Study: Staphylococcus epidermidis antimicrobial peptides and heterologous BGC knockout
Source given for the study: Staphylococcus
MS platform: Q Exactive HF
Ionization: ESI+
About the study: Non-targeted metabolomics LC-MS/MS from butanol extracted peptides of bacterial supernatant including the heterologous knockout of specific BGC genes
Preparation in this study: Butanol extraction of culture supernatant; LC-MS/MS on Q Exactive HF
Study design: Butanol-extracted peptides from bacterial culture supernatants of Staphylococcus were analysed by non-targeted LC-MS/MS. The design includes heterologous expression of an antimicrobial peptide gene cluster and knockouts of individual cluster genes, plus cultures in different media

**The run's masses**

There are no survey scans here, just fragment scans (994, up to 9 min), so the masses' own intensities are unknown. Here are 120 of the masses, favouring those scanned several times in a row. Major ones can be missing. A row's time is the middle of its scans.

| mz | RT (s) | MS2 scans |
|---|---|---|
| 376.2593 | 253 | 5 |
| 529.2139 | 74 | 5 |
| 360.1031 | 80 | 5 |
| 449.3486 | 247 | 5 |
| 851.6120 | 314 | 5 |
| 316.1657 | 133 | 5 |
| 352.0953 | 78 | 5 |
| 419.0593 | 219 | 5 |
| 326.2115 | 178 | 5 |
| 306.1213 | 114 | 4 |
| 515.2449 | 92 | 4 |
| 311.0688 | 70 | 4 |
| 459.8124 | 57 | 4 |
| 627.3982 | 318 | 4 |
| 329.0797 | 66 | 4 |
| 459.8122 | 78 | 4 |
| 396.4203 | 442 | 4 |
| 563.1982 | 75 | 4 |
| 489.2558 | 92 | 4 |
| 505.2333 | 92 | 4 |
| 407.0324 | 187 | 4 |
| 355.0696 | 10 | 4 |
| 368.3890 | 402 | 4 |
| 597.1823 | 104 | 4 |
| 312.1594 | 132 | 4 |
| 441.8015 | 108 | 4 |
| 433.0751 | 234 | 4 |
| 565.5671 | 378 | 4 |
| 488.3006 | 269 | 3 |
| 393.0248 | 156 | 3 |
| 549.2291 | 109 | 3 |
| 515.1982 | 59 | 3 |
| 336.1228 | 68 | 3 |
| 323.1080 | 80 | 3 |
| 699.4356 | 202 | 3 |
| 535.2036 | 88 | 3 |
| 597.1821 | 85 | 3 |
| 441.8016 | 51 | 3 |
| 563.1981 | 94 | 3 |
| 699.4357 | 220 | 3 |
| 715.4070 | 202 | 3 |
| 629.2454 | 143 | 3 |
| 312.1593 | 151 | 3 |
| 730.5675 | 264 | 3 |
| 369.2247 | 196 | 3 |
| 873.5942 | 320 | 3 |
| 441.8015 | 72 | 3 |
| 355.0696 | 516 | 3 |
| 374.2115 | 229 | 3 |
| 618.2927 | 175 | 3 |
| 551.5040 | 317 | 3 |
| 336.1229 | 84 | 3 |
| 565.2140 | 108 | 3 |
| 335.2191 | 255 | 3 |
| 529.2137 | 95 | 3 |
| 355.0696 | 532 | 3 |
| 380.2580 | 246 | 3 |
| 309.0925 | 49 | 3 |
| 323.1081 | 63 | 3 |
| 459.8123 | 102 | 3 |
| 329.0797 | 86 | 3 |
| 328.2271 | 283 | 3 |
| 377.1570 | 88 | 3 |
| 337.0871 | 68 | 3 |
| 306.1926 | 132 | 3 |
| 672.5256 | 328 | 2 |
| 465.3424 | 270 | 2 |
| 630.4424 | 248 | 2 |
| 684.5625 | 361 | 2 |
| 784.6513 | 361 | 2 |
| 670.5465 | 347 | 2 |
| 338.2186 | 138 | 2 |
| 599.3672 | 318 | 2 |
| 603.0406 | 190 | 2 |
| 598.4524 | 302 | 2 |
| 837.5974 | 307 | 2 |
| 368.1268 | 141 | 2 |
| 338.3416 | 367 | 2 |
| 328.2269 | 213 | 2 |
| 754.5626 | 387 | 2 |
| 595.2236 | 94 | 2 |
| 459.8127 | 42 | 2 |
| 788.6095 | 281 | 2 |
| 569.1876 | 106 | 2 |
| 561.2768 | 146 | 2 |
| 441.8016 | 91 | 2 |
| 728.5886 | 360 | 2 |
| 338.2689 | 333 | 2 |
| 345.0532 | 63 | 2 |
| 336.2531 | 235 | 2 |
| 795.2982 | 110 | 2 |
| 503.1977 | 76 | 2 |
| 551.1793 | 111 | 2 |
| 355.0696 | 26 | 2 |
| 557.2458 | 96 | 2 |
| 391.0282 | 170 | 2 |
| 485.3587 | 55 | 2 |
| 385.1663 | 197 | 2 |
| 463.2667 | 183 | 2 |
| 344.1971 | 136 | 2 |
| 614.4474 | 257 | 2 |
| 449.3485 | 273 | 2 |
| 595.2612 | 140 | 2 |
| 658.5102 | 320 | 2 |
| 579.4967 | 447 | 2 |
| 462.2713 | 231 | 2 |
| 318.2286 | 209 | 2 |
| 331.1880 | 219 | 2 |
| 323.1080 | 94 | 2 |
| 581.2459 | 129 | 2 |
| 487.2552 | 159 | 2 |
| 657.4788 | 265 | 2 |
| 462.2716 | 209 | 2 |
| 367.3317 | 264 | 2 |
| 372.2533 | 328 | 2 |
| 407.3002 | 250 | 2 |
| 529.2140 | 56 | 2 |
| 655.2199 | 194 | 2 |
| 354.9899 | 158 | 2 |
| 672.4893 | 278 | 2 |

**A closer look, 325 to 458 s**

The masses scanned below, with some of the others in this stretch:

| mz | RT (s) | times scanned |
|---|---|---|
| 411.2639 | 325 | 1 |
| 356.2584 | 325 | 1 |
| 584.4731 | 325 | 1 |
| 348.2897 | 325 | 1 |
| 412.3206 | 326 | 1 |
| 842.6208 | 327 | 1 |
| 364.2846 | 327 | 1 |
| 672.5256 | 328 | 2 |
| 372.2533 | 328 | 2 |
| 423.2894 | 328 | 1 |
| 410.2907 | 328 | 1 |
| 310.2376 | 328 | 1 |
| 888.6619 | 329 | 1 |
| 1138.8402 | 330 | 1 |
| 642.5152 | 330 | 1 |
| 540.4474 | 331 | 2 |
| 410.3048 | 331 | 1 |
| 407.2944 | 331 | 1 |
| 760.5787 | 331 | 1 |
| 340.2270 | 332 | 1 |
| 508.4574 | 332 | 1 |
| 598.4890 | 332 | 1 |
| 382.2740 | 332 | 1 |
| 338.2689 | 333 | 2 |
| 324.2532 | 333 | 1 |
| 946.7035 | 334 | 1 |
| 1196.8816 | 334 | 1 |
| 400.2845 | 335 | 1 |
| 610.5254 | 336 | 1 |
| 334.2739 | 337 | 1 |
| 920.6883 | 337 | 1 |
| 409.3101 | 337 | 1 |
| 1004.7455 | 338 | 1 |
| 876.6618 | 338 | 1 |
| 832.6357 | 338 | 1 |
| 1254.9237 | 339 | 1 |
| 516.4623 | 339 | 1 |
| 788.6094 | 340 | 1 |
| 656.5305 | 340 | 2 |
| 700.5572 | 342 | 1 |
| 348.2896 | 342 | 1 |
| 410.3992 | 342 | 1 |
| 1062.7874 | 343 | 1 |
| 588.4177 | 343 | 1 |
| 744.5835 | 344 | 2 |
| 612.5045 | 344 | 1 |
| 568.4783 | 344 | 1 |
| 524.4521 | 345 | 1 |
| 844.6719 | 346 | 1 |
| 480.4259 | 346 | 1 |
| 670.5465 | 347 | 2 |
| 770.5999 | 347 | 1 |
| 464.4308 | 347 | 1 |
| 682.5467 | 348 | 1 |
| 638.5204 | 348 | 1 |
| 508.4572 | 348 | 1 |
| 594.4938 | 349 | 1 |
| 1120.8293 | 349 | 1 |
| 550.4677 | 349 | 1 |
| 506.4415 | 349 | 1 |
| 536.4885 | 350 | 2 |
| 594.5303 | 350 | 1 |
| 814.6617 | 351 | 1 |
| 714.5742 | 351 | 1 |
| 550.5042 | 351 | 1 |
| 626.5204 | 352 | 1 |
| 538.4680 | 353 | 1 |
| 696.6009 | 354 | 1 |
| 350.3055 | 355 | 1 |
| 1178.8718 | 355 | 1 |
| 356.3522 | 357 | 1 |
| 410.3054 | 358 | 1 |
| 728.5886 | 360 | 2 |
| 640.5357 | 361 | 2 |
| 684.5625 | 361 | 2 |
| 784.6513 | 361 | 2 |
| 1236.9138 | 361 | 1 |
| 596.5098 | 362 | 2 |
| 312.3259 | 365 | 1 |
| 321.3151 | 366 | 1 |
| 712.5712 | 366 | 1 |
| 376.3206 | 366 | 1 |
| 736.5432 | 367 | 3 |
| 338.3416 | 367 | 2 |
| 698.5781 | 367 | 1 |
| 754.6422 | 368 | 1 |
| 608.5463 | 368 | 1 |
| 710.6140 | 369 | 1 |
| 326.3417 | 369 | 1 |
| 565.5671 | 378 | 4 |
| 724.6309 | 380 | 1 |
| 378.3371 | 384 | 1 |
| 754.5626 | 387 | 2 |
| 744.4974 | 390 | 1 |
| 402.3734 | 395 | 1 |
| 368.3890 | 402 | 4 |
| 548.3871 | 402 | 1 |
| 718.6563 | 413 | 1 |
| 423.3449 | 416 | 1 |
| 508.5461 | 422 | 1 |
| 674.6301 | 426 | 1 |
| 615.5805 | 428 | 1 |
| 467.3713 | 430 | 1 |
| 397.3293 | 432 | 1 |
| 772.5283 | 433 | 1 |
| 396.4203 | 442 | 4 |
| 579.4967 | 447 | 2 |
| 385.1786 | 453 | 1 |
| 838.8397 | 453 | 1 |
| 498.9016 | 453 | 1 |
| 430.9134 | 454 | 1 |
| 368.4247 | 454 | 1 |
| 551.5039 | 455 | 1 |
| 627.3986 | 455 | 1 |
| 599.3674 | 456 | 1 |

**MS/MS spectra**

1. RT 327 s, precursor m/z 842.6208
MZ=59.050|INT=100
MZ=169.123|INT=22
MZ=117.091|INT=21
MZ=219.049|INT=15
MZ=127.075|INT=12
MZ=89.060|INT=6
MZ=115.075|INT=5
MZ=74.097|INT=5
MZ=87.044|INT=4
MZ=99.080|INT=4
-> Fragments with one fitting formula: 169.123 C10H17O2+, 117.091 C6H13O2+, 89.060 C4H9O2+, 74.097 C4H12N+.

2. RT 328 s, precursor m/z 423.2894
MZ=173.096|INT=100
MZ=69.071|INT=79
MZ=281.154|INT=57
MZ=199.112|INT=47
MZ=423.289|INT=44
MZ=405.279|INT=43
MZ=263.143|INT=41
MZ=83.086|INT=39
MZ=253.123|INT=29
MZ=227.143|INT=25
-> The ion is C28H39O3+.
Annotated peaks:
69.071 = C5H9+
83.086 = C6H11+
173.096 = C12H13O+
199.112 = C14H15O+
227.143 = C16H19O+
253.123 = C17H17O2+
281.154 = C19H21O2+
405.279 = C28H37O2+ (loss of H2O)
423.289 = precursor

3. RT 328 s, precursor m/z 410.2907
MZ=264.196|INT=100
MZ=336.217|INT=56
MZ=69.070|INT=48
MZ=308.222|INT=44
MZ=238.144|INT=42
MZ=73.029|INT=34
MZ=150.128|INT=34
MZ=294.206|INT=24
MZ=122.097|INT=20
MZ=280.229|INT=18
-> Ion formula probably C23H40NO5+.
Annotated peaks:
69.070 = C5H9+
73.029 = C3H5O2+
122.097 = C8H12N+
150.128 = C10H16N+
238.144 = C13H20NO3+
264.196 = C16H26NO2+
280.229 = C17H30NO2+
308.222 = C18H30NO3+

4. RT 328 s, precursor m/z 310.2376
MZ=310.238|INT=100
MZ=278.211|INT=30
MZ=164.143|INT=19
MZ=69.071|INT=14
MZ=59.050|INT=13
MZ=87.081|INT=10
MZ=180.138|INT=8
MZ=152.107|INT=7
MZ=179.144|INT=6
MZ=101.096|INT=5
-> C18H32NO3+; most likely C18H31NO3 as [M+H]+. No structure assigned.
Annotated peaks:
59.050 = C3H7O+
69.071 = C5H9+
87.081 = C5H11O+
101.096 = C6H13O+
152.107 = C9H14NO+
164.143 = C11H18N+
179.144 = C12H19O+
180.138 = C11H18NO+
310.238 = precursor

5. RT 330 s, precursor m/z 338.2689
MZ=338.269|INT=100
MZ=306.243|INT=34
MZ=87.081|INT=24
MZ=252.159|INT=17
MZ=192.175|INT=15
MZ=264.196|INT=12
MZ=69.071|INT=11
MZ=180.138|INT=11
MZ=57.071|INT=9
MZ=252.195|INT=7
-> The ion is C20H36NO3+.
Annotated peaks:
57.071 = C4H9+
69.071 = C5H9+
87.081 = C5H11O+
180.138 = C11H18NO+
192.175 = C13H22N+
252.159 = C14H22NO3+ (loss of C6H14)
264.196 = C16H26NO2+ (loss of C4H10O)
306.243 = C19H32NO2+ (loss of CH4O)
338.269 = precursor

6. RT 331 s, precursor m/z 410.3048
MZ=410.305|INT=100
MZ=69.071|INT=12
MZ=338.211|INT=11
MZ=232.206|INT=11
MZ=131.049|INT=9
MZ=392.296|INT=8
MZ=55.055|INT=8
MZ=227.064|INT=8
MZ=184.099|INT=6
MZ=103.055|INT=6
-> Ion formula probably C27H40NO2+.
Annotated peaks:
55.055 = C4H7+
69.071 = C5H9+
103.055 = C8H7+
131.049 = C9H7O+
232.206 = C16H26N+
338.211 = C22H28NO2+ (loss of C5H12)
392.296 = C27H38NO+ (loss of H2O)
410.305 = precursor

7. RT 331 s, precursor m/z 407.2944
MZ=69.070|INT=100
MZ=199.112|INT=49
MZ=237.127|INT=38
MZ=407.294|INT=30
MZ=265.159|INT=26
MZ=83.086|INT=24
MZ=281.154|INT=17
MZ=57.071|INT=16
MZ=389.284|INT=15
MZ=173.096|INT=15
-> The ion is C28H39O2+.
Annotated peaks:
57.071 = C4H9+
69.070 = C5H9+
83.086 = C6H11+
173.096 = C12H13O+
199.112 = C14H15O+
237.127 = C17H17O+
265.159 = C19H21O+
281.154 = C19H21O2+
389.284 = C28H37O+ (loss of H2O)
407.294 = precursor

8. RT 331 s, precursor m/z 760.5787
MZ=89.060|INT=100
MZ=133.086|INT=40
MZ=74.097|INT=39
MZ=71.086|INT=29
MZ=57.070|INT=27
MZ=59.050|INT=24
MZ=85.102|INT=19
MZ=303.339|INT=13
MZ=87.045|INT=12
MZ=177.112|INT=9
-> The ion is C38H82NO13+. Class: Organooxygen compounds.
Annotated peaks:
57.070 = C4H9+
59.050 = C3H7O+
71.086 = C5H11+
85.102 = C6H13+
87.045 = C4H7O2+
89.060 = C4H9O2+
133.086 = C6H13O3+
177.112 = C8H17O4+

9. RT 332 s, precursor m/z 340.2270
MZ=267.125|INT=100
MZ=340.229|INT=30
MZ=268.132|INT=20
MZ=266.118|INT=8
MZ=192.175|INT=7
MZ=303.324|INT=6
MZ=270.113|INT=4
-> Ion formula probably C22H30NO2+.

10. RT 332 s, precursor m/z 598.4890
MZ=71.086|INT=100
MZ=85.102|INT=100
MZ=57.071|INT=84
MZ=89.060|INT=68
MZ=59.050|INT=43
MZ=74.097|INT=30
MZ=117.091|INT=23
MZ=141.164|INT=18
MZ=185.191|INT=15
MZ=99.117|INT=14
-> The ion is C31H68NO9+. Class: Organooxygen compounds.
Annotated peaks:
57.071 = C4H9+
59.050 = C3H7O+
71.086 = C5H11+
85.102 = C6H13+
99.117 = C7H15+
117.091 = C6H13O2+
141.164 = C10H21+
185.191 = C12H25O+

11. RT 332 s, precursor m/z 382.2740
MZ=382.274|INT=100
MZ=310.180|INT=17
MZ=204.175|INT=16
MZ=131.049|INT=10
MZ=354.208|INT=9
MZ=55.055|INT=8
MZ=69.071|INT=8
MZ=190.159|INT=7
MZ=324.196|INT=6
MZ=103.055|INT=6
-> The ion is C25H36NO2+.
Annotated peaks:
55.055 = C4H7+
69.071 = C5H9+
103.055 = C8H7+
131.049 = C9H7O+
190.159 = C13H20N+
204.175 = C14H22N+
324.196 = C21H26NO2+ (loss of C4H10)
382.274 = precursor

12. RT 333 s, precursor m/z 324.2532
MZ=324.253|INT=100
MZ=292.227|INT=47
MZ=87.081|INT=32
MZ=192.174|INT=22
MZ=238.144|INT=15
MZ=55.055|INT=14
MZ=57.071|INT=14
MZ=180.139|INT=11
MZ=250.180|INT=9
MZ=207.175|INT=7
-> The ion is C19H34NO3+.
Annotated peaks:
55.055 = C4H7+
57.071 = C4H9+
87.081 = C5H11O+
180.139 = C11H18NO+
192.174 = C13H22N+
207.175 = C14H23O+
238.144 = C13H20NO3+ (loss of C6H14)
250.180 = C15H24NO2+ (loss of C4H10O)
292.227 = C18H30NO2+ (loss of CH4O)
324.253 = precursor

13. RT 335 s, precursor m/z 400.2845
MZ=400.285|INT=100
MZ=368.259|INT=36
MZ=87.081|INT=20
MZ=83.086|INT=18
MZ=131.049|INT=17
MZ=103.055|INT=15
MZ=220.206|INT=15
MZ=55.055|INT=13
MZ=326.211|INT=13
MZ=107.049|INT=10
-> C25H38NO3+; most likely C25H37NO3 as [M+H]+. No structure assigned.
Annotated peaks:
55.055 = C4H7+
83.086 = C6H11+
87.081 = C5H11O+
103.055 = C8H7+
107.049 = C7H7O+
131.049 = C9H7O+
220.206 = C15H26N+
326.211 = C21H28NO2+ (loss of C4H10O)
368.259 = C24H34NO2+ (loss of CH4O)
400.285 = precursor

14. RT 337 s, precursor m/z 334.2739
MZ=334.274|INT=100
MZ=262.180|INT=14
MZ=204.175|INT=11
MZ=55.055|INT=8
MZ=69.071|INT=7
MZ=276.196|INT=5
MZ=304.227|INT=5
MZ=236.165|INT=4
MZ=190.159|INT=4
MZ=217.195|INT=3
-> The ion is C21H36NO2+.
Annotated peaks:
55.055 = C4H7+
69.071 = C5H9+
190.159 = C13H20N+
204.175 = C14H22N+
217.195 = C16H25+
236.165 = C14H22NO2+ (loss of C7H14)
262.180 = C16H24NO2+ (loss of C5H12)
276.196 = C17H26NO2+ (loss of C4H10)
304.227 = C19H30NO2+ (loss of C2H6)
334.274 = precursor

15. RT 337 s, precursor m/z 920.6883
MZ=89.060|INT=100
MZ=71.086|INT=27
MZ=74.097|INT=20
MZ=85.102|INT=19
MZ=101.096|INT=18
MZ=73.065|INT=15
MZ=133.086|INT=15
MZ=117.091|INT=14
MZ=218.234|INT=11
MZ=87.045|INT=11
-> The ion is C46H98NO16+.
Annotated peaks:
71.086 = C5H11+
73.065 = C4H9O+
85.102 = C6H13+
87.045 = C4H7O2+
89.060 = C4H9O2+
101.096 = C6H13O+
117.091 = C6H13O2+
133.086 = C6H13O3+

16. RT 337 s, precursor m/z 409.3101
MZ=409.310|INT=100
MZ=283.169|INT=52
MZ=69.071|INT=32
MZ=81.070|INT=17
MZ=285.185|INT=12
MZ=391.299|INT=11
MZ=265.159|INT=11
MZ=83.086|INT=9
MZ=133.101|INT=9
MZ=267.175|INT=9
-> The ion is C28H41O2+. Class: Steroids and steroid derivatives.
Annotated peaks:
69.071 = C5H9+
81.070 = C6H9+
83.086 = C6H11+
133.101 = C10H13+
265.159 = C19H21O+
267.175 = C19H23O+
283.169 = C19H23O2+
285.185 = C19H25O2+
391.299 = C28H39O+ (loss of H2O)
409.310 = precursor

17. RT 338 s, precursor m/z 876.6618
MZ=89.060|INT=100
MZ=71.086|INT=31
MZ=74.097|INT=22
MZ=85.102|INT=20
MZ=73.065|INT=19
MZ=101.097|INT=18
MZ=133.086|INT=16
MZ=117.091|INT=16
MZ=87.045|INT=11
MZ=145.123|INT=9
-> The ion is C44H94NO15+. Class: Organooxygen compounds.
Annotated peaks:
71.086 = C5H11+
73.065 = C4H9O+
85.102 = C6H13+
87.045 = C4H7O2+
89.060 = C4H9O2+
101.097 = C6H13O+
117.091 = C6H13O2+
133.086 = C6H13O3+
145.123 = C8H17O2+

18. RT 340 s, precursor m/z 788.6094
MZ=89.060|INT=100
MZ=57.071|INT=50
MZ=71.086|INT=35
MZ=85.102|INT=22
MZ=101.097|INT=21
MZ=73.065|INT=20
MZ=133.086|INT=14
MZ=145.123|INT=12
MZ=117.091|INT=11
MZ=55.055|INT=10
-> C40H86NO13+; most likely C40H82O13 as [M+NH4]+. No structure assigned. Class: Organooxygen compounds.
Annotated peaks:
55.055 = C4H7+
57.071 = C4H9+
71.086 = C5H11+
73.065 = C4H9O+
85.102 = C6H13+
89.060 = C4H9O2+
101.097 = C6H13O+
117.091 = C6H13O2+
133.086 = C6H13O3+
145.123 = C8H17O2+

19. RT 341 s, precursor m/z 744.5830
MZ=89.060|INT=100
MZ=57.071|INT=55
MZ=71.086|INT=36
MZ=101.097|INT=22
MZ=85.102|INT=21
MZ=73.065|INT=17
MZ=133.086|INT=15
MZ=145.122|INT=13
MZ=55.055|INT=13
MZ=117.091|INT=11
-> C38H82NO12+; most likely C38H78O12 as [M+NH4]+. No structure assigned. Class: Organooxygen compounds.
Candidates for C38H78O12 [M+NH4]+, with the chance of each:
48% CCCCCCCCCCCCOCCOCCOCCOCCOCCOCCOCCOCCOCCOCCOCCOCCCC
14% CCCCCCCCCCCCCCCCOCCOCCOCCOCCOCCOCCOCCOCCOCCOCCOCCO
38% not listed
Annotated peaks:
55.055 = C4H7+
57.071 = C4H9+
71.086 = C5H11+
73.065 = C4H9O+
85.102 = C6H13+
89.060 = C4H9O2+
101.097 = C6H13O+
117.091 = C6H13O2+
133.086 = C6H13O3+
145.122 = C8H17O2+

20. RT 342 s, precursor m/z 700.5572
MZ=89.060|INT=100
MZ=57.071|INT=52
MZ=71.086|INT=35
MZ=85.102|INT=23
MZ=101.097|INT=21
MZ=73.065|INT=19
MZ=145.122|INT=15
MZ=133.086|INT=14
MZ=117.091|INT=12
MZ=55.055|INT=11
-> C36H78NO11+; most likely C36H74O11 as [M+NH4]+. No structure assigned. Class: Organooxygen compounds.
Candidates for C36H74O11 [M+NH4]+, with the chance of each:
51% CCCCCCCCCCCCCCCCOCCOCCOCCOCCOCCOCCOCCOCCOCCOCCO
49% not listed
Annotated peaks:
55.055 = C4H7+
57.071 = C4H9+
71.086 = C5H11+
73.065 = C4H9O+
85.102 = C6H13+
89.060 = C4H9O2+
101.097 = C6H13O+
117.091 = C6H13O2+
133.086 = C6H13O3+
145.122 = C8H17O2+

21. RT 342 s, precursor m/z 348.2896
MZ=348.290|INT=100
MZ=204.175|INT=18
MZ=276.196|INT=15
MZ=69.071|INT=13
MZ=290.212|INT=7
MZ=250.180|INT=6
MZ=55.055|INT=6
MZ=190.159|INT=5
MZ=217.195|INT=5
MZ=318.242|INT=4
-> The ion is C22H38NO2+. Class: Carboxylic acids and derivatives.
Annotated peaks:
55.055 = C4H7+
69.071 = C5H9+
190.159 = C13H20N+
204.175 = C14H22N+
217.195 = C16H25+
250.180 = C15H24NO2+ (loss of C7H14)
276.196 = C17H26NO2+ (loss of C5H12)
290.212 = C18H28NO2+ (loss of C4H10)
348.290 = precursor

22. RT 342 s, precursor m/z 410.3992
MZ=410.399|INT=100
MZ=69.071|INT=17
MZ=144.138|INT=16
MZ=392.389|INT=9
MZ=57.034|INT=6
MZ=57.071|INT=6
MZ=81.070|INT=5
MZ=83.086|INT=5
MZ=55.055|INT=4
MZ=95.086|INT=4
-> C26H52NO2+; most likely C26H51NO2 as [M+H]+. No structure assigned.
Annotated peaks:
55.055 = C4H7+
57.034 = C3H5O+
57.071 = C4H9+
69.071 = C5H9+
81.070 = C6H9+
83.086 = C6H11+
95.086 = C7H11+
144.138 = C8H18NO+
392.389 = C26H50NO+ (loss of H2O)
410.399 = precursor

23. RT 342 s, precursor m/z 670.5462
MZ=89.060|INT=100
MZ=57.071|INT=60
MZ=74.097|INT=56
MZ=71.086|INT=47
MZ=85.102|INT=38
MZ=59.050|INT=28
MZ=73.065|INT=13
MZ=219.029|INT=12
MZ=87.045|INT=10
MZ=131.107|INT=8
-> The ion is C35H76NO10+. Class: Organooxygen compounds.
Annotated peaks:
57.071 = C4H9+
59.050 = C3H7O+
71.086 = C5H11+
73.065 = C4H9O+
85.102 = C6H13+
87.045 = C4H7O2+
131.107 = C7H15O2+

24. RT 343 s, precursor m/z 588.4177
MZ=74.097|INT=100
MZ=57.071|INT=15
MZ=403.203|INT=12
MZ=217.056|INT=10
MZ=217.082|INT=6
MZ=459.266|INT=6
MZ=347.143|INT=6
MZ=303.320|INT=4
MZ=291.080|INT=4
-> Fragments with one fitting formula: 74.097 C4H12N+, 57.071 C4H9+.

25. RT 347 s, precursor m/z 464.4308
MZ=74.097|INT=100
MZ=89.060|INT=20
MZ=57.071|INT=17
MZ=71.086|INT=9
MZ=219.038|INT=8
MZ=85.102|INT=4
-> Fragments with one fitting formula: 89.060 C4H9O2+, 74.097 C4H12N+, 71.086 C5H11+. Often a marker: 89.060 (polyethylene glycol unit); isomers are possible.

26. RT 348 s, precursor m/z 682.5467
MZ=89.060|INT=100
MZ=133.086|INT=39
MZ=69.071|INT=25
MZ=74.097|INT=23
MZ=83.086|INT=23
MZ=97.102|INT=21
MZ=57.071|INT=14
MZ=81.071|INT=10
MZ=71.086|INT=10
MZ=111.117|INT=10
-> The ion is C36H76NO10+. Class: Organooxygen compounds.
Annotated peaks:
57.071 = C4H9+
69.071 = C5H9+
71.086 = C5H11+
81.071 = C6H9+
83.086 = C6H11+
97.102 = C7H13+
111.117 = C8H15+

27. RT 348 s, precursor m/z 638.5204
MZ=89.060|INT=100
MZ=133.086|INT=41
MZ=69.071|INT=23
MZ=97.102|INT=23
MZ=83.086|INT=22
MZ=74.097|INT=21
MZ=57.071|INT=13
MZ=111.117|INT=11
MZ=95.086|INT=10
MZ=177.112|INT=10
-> The ion is C34H72NO9+. Class: Organooxygen compounds.
Annotated peaks:
57.071 = C4H9+
69.071 = C5H9+
83.086 = C6H11+
95.086 = C7H11+
97.102 = C7H13+
111.117 = C8H15+

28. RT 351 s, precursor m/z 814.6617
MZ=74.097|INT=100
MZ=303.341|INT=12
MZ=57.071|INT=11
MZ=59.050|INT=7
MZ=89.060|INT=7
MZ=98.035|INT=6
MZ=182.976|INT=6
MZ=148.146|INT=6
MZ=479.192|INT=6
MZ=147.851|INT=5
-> Fragments with one fitting formula: 98.035 C3H4N3O+, 89.060 C4H9O2+, 74.097 C4H12N+.

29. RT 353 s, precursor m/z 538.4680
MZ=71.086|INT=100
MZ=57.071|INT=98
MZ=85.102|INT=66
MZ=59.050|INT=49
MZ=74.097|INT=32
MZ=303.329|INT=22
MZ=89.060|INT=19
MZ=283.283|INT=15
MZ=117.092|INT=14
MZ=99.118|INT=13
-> The ion is C29H64NO7+. Class: Organooxygen compounds.
Annotated peaks:
57.071 = C4H9+
59.050 = C3H7O+
71.086 = C5H11+
85.102 = C6H13+
99.118 = C7H15+
117.092 = C6H13O2+

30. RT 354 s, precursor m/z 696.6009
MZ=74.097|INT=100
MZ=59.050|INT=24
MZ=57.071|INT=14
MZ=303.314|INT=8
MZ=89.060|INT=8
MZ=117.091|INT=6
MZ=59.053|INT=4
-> Fragments with one fitting formula: 117.091 C6H13O2+, 89.060 C4H9O2+, 74.097 C4H12N+.

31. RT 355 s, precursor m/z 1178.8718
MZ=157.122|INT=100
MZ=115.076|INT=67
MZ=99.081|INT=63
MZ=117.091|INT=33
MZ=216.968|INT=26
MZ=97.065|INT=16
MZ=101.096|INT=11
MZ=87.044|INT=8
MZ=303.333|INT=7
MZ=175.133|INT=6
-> Fragments with one fitting formula: 157.122 C9H17O2+, 117.091 C6H13O2+, 115.076 C6H11O2+, 101.096 C6H13O+, 99.081 C6H11O+, 97.065 C6H9O+, 87.044 C4H7O2+.

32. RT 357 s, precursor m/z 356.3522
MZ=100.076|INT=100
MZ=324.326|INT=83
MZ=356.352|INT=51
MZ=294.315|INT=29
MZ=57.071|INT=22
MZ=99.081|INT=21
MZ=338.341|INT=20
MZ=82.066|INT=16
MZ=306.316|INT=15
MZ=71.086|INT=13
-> C22H46NO2+; most likely C22H45NO2 as [M+H]+. No structure assigned.
Annotated peaks:
57.071 = C4H9+
71.086 = C5H11+
82.066 = C5H8N+
99.081 = C6H11O+
100.076 = C5H10NO+
306.316 = C21H40N+
324.326 = C21H42NO+ (loss of CH4O)
356.352 = precursor

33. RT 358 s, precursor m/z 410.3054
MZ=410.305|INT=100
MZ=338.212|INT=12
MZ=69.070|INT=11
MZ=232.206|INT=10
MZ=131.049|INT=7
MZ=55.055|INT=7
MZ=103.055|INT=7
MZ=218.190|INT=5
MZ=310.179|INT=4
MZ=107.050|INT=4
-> The ion is C27H40NO2+.
Annotated peaks:
55.055 = C4H7+
69.070 = C5H9+
103.055 = C8H7+
107.050 = C7H7O+
131.049 = C9H7O+
218.190 = C15H24N+
232.206 = C16H26N+
338.212 = C22H28NO2+ (loss of C5H12)
410.305 = precursor

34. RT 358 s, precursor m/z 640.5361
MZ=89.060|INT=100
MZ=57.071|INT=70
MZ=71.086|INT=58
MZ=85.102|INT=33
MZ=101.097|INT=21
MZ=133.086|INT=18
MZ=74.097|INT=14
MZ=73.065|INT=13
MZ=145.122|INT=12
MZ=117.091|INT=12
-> Tentatively CCCCCCCCCCCCCCCCCCOCCOCCOCCOCCOCCOCCOCCOCCO or a related isomer (C34H70O9, [M+NH4]+). Class: Organooxygen compounds.
Annotated peaks:
57.071 = C4H9+
71.086 = C5H11+
73.065 = C4H9O+
85.102 = C6H13+
101.097 = C6H13O+
117.091 = C6H13O2+
145.122 = C8H17O2+

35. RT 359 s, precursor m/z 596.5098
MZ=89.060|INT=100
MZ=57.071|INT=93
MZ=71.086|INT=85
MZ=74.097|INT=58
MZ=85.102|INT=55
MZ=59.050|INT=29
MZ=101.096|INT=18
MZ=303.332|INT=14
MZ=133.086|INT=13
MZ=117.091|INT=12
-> Ion formula probably C32H70NO8+. Class: Organooxygen compounds.
Annotated peaks:
57.071 = C4H9+
59.050 = C3H7O+
71.086 = C5H11+
85.102 = C6H13+
101.096 = C6H13O+
117.091 = C6H13O2+

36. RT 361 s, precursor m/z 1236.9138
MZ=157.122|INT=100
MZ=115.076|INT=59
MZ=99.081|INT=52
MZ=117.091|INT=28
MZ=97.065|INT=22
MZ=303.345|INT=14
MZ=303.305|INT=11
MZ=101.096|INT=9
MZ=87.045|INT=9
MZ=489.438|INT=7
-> Fragments with one fitting formula: 157.122 C9H17O2+, 117.091 C6H13O2+, 115.076 C6H11O2+, 101.096 C6H13O+, 99.081 C6H11O+, 97.065 C6H9O+, 87.045 C4H7O2+.

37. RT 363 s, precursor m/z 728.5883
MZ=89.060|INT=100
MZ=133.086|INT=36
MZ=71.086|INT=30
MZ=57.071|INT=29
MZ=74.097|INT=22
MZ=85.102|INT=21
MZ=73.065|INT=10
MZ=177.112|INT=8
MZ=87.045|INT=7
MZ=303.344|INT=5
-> The ion is C38H82NO11+. Class: Organooxygen compounds.
Annotated peaks:
57.071 = C4H9+
71.086 = C5H11+
73.065 = C4H9O+
85.102 = C6H13+
87.045 = C4H7O2+

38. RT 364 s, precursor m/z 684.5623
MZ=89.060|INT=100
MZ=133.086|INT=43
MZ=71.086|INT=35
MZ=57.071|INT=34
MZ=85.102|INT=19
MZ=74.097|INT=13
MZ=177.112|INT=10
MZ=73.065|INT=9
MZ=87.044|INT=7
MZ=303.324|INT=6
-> Tentatively CCCCCCCCCCCCCCCCCCOCCOCCOCCOCCOCCOCCOCCOCCOCCO or a related isomer (C36H74O10, [M+NH4]+). Class: Organooxygen compounds.
Annotated peaks:
57.071 = C4H9+
71.086 = C5H11+
73.065 = C4H9O+
85.102 = C6H13+
87.044 = C4H7O2+

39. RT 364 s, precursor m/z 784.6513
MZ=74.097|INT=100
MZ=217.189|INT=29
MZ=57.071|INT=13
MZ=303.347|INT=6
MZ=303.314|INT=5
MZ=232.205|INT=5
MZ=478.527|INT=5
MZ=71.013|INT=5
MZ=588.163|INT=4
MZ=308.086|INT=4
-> Fragments with one fitting formula: 74.097 C4H12N+, 57.071 C4H9+.

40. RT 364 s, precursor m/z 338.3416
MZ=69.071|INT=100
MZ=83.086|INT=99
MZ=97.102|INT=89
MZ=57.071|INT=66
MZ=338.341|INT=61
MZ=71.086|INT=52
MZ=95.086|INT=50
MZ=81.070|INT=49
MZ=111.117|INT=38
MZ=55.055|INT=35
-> C22H44NO+; most likely C22H43NO as [M+H]+. No structure assigned. Class: Fatty Acyls.
Annotated peaks:
55.055 = C4H7+
57.071 = C4H9+
69.071 = C5H9+
71.086 = C5H11+
81.070 = C6H9+
83.086 = C6H11+
95.086 = C7H11+
97.102 = C7H13+
111.117 = C8H15+
338.341 = precursor

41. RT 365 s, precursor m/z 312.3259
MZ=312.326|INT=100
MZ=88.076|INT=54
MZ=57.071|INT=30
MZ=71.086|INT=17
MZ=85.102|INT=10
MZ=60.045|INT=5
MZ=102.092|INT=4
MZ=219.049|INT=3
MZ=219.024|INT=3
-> C20H42NO+; most likely C20H41NO as [M+H]+. No structure assigned.
Candidates for C20H41NO [M+H]+, with the chance of each:
35% N-hexadecylbutanamide, CCCCCCCCCCCCCCCCNC(=O)CCC
4% N-hexadecyl-2-methylpropanamide, CCCCCCCCCCCCCCCCNC(=O)C(C)C
61% not listed
Annotated peaks:
57.071 = C4H9+
60.045 = C2H6NO+
71.086 = C5H11+
85.102 = C6H13+
88.076 = C4H10NO+
102.092 = C5H12NO+
312.326 = precursor

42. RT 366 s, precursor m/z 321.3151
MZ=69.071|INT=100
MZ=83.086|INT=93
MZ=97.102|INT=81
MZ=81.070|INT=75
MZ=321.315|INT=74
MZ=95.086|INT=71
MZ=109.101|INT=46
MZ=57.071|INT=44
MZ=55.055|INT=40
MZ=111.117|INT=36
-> Elutes with scan 40, and together they fit one molecule, C22H43NO, as [M+H]+ there and [M+H-NH3]+ here. That would make the ion C22H41O+.
Annotated peaks:
55.055 = C4H7+
57.071 = C4H9+
69.071 = C5H9+
81.070 = C6H9+
83.086 = C6H11+
95.086 = C7H11+
97.102 = C7H13+
109.101 = C8H13+
111.117 = C8H15+
321.315 = precursor

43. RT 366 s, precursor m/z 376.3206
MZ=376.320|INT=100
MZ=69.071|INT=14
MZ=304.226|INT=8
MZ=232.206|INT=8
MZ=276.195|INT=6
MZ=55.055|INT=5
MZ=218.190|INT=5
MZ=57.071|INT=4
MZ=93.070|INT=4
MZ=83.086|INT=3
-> Fragments with one fitting formula: 93.070 C7H9+, 83.086 C6H11+, 69.071 C5H9+, 55.055 C4H7+.

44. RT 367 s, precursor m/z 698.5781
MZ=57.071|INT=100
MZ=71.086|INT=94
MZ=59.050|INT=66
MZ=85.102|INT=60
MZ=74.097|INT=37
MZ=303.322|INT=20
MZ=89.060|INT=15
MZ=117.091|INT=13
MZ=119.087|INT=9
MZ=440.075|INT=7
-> The ion is C37H80NO10+. Class: Organooxygen compounds.
Annotated peaks:
57.071 = C4H9+
59.050 = C3H7O+
71.086 = C5H11+
85.102 = C6H13+
117.091 = C6H13O2+
119.087 = C9H11+

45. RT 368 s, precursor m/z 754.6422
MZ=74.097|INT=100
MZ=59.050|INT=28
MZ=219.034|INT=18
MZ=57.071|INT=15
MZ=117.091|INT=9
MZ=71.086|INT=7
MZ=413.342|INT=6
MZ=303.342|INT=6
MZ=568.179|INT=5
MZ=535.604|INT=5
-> Fragments with one fitting formula: 117.091 C6H13O2+, 74.097 C4H12N+, 71.086 C5H11+.

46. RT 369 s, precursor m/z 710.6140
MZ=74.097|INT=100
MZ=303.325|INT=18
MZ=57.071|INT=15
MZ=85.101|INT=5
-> Fragments with one fitting formula: 74.097 C4H12N+, 57.071 C4H9+.

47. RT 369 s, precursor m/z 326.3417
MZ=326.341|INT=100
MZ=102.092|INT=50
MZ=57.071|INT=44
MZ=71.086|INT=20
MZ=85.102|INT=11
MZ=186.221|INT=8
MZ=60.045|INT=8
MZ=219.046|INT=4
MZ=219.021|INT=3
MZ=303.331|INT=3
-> C21H44NO+; most likely C21H43NO as [M+H]+. No structure assigned.
Candidates for C21H43NO [M+H]+, with the chance of each:
11% CCCCCCCCCCCCCCCCNC(=O)CC(C)C (in silico)
89% not listed
Annotated peaks:
57.071 = C4H9+
60.045 = C2H6NO+
71.086 = C5H11+
85.102 = C6H13+
102.092 = C5H12NO+
186.221 = C12H28N+
326.341 = precursor

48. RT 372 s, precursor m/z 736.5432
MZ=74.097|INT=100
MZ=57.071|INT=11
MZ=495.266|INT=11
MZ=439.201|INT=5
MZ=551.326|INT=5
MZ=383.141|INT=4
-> Tentative formulas, best first: C46H75NO4P+, score 0.13. Fragments with one fitting formula: 74.097 C4H12N+.

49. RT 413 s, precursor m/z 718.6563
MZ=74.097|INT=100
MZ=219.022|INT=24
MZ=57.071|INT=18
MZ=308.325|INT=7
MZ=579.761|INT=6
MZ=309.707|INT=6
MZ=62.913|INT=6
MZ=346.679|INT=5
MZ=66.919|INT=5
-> Tentative formulas, best first: C42H88NO7+, score 0.50. Fragments with one fitting formula: 74.097 C4H12N+, 57.071 C4H9+.

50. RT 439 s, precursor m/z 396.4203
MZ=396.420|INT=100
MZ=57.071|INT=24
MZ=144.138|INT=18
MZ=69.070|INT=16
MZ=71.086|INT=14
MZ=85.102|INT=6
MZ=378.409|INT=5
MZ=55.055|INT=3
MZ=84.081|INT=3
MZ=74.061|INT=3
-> The ion is C26H54NO+.
Annotated peaks:
55.055 = C4H7+
57.071 = C4H9+
69.070 = C5H9+
71.086 = C5H11+
74.061 = C3H8NO+
84.081 = C5H10N+
85.102 = C6H13+
144.138 = C8H18NO+
396.420 = precursor

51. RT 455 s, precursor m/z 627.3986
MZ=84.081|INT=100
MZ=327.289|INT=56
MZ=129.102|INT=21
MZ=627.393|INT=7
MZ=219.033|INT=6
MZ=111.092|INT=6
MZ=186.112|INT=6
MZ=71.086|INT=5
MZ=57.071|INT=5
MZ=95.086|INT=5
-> Tentative formulas, best first: C29H60N2O10P+, score 0.10. Fragments with one fitting formula: 129.102 C6H13N2O+, 111.092 C6H11N2+, 84.081 C5H10N+. Often a marker: 84.081 (lysine or pipecolate immonium); isomers are possible.

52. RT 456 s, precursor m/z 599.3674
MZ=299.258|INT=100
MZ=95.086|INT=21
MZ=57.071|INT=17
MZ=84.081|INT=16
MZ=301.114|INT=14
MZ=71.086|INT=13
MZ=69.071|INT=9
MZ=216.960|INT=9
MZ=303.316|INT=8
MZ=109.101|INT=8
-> Fragments with one fitting formula: 109.101 C8H13+, 95.086 C7H11+, 84.081 C5H10N+, 71.086 C5H11+, 69.071 C5H9+. Often a marker: 84.081 (lysine or pipecolate immonium); isomers are possible.

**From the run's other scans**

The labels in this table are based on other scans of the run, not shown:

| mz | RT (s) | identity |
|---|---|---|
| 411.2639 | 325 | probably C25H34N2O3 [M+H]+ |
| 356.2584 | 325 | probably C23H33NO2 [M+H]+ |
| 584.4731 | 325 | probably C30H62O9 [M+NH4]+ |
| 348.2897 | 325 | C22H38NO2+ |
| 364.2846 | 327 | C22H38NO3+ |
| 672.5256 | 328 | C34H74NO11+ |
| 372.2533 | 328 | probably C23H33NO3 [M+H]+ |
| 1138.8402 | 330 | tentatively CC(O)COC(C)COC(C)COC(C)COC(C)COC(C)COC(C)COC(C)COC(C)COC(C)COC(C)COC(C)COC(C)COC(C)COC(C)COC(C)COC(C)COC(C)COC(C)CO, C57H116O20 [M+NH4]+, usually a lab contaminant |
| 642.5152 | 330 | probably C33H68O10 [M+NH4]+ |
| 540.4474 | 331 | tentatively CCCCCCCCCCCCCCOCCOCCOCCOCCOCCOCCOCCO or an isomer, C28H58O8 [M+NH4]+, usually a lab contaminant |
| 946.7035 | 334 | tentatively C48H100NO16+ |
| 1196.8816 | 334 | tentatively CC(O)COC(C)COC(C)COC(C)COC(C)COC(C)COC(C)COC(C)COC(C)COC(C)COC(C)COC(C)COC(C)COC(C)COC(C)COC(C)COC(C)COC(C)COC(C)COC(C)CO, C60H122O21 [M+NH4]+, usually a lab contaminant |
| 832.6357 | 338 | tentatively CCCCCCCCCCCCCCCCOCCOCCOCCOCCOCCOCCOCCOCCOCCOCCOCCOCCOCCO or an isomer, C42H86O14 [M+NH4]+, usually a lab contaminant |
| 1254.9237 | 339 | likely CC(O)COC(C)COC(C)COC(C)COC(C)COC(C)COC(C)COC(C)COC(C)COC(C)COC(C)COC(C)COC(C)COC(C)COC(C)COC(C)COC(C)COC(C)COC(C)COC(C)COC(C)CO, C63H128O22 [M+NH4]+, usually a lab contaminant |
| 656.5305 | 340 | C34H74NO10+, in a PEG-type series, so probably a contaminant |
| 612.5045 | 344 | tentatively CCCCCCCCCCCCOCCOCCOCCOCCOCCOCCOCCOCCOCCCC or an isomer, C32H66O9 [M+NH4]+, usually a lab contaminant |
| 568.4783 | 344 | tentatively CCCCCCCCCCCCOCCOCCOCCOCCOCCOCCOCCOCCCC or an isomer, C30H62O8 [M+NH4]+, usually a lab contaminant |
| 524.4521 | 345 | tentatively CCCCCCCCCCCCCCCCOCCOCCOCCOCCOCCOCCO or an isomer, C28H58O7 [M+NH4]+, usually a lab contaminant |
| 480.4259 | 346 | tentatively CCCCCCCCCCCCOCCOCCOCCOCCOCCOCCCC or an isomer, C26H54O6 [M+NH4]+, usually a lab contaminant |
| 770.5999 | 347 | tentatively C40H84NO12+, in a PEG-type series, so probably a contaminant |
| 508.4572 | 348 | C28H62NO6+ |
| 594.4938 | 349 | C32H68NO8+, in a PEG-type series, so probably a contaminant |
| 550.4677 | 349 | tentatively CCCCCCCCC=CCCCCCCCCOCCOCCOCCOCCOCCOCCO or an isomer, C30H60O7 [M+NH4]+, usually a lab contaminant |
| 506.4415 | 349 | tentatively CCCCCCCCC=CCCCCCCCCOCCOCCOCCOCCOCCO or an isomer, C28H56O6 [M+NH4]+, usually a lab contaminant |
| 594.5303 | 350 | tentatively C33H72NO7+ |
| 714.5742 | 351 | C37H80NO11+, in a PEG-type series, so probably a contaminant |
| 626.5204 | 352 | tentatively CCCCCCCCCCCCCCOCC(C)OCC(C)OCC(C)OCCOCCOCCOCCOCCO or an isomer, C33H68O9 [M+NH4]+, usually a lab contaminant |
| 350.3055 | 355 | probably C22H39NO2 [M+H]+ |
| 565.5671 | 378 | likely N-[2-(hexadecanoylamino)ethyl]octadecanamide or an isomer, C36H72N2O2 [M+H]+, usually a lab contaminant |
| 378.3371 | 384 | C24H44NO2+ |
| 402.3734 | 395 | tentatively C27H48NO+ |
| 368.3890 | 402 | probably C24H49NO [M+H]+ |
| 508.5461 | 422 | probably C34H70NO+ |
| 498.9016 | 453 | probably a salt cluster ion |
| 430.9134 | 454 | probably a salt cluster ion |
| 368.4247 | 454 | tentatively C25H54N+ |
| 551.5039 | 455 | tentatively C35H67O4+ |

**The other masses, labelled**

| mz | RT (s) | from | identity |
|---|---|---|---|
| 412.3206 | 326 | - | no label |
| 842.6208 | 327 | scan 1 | no label |
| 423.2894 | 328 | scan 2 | C28H39O3+ |
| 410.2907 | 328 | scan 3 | tentatively C23H40NO5+ |
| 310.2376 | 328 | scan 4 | probably C18H31NO3 [M+H]+ |
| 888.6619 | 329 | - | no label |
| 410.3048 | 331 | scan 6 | tentatively C27H40NO2+ |
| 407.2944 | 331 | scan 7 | C28H39O2+ |
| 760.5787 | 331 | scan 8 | C38H82NO13+ |
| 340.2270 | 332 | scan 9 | tentatively C22H30NO2+ |
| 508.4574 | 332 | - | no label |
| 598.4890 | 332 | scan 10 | C31H68NO9+ |
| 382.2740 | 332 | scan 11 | C25H36NO2+ |
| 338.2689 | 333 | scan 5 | C20H36NO3+ |
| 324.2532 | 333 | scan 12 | C19H34NO3+ |
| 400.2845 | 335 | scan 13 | probably C25H37NO3 [M+H]+ |
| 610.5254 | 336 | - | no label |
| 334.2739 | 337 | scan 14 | C21H36NO2+ |
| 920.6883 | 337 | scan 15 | C46H98NO16+, in a PEG-type series, so probably a contaminant |
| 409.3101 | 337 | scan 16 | C28H41O2+ |
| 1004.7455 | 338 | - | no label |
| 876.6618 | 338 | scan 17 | C44H94NO15+, in a PEG-type series, so probably a contaminant |
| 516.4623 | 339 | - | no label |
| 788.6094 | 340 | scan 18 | probably C40H82O13 [M+NH4]+, in a PEG-type series, so probably a contaminant |
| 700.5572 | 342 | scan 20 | probably C36H74O11 [M+NH4]+, in a PEG-type series, so probably a contaminant |
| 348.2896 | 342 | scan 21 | C22H38NO2+ |
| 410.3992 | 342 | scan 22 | probably C26H51NO2 [M+H]+ |
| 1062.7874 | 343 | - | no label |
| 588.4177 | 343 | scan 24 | no label |
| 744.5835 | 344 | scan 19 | probably C38H78O12 [M+NH4]+, in a PEG-type series, so probably a contaminant |
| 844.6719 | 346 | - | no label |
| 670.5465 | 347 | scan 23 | C35H76NO10+, in a PEG-type series, so probably a contaminant |
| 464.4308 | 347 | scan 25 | no label |
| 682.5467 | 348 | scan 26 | C36H76NO10+, in a PEG-type series, so probably a contaminant |
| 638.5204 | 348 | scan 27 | C34H72NO9+, in a PEG-type series, so probably a contaminant |
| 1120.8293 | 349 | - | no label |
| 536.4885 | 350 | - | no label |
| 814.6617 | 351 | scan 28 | no label |
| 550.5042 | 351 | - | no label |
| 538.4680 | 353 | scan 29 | C29H64NO7+, in a PEG-type series, so probably a contaminant |
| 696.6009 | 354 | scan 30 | no label |
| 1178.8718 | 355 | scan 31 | no label |
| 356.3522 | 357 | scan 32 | probably C22H45NO2 [M+H]+ |
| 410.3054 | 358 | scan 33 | C27H40NO2+ |
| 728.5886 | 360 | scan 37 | C38H82NO11+ |
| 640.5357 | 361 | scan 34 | tentatively CCCCCCCCCCCCCCCCCCOCCOCCOCCOCCOCCOCCOCCOCCO or an isomer, C34H70O9 [M+NH4]+, usually a lab contaminant |
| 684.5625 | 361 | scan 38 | tentatively CCCCCCCCCCCCCCCCCCOCCOCCOCCOCCOCCOCCOCCOCCOCCO or an isomer, C36H74O10 [M+NH4]+, usually a lab contaminant |
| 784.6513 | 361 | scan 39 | no label |
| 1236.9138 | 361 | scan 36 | no label |
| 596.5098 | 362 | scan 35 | tentatively C32H70NO8+ |
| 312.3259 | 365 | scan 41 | probably C20H41NO [M+H]+ |
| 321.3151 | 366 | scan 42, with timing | probably [M+H-NH3]+ of the molecule that gives 338.3416 (C22H43NO) |
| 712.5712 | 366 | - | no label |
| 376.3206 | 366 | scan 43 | no label |
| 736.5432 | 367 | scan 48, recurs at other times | no label (perhaps background, or a peak's tail) |
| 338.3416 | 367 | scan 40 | probably C22H43NO [M+H]+ |
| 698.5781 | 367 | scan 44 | C37H80NO10+ |
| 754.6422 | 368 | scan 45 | no label |
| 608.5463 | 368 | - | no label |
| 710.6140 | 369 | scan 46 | no label |
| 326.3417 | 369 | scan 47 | probably C21H43NO [M+H]+ |
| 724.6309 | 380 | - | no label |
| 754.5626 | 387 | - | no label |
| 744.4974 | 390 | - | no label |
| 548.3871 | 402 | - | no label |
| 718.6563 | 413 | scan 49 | no label |
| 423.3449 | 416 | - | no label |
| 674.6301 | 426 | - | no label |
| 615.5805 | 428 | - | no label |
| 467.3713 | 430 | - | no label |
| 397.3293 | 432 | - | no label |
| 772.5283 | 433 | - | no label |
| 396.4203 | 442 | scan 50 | C26H54NO+ |
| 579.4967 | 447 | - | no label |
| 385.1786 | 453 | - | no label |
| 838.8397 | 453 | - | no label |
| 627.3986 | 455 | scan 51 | no label |
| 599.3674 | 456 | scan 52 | no label |

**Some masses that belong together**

- At 367 s, 2 masses probably come from one molecule, C22H43NO: 338.3416 [M+H]+ and 321.3151 [M+H-NH3]+.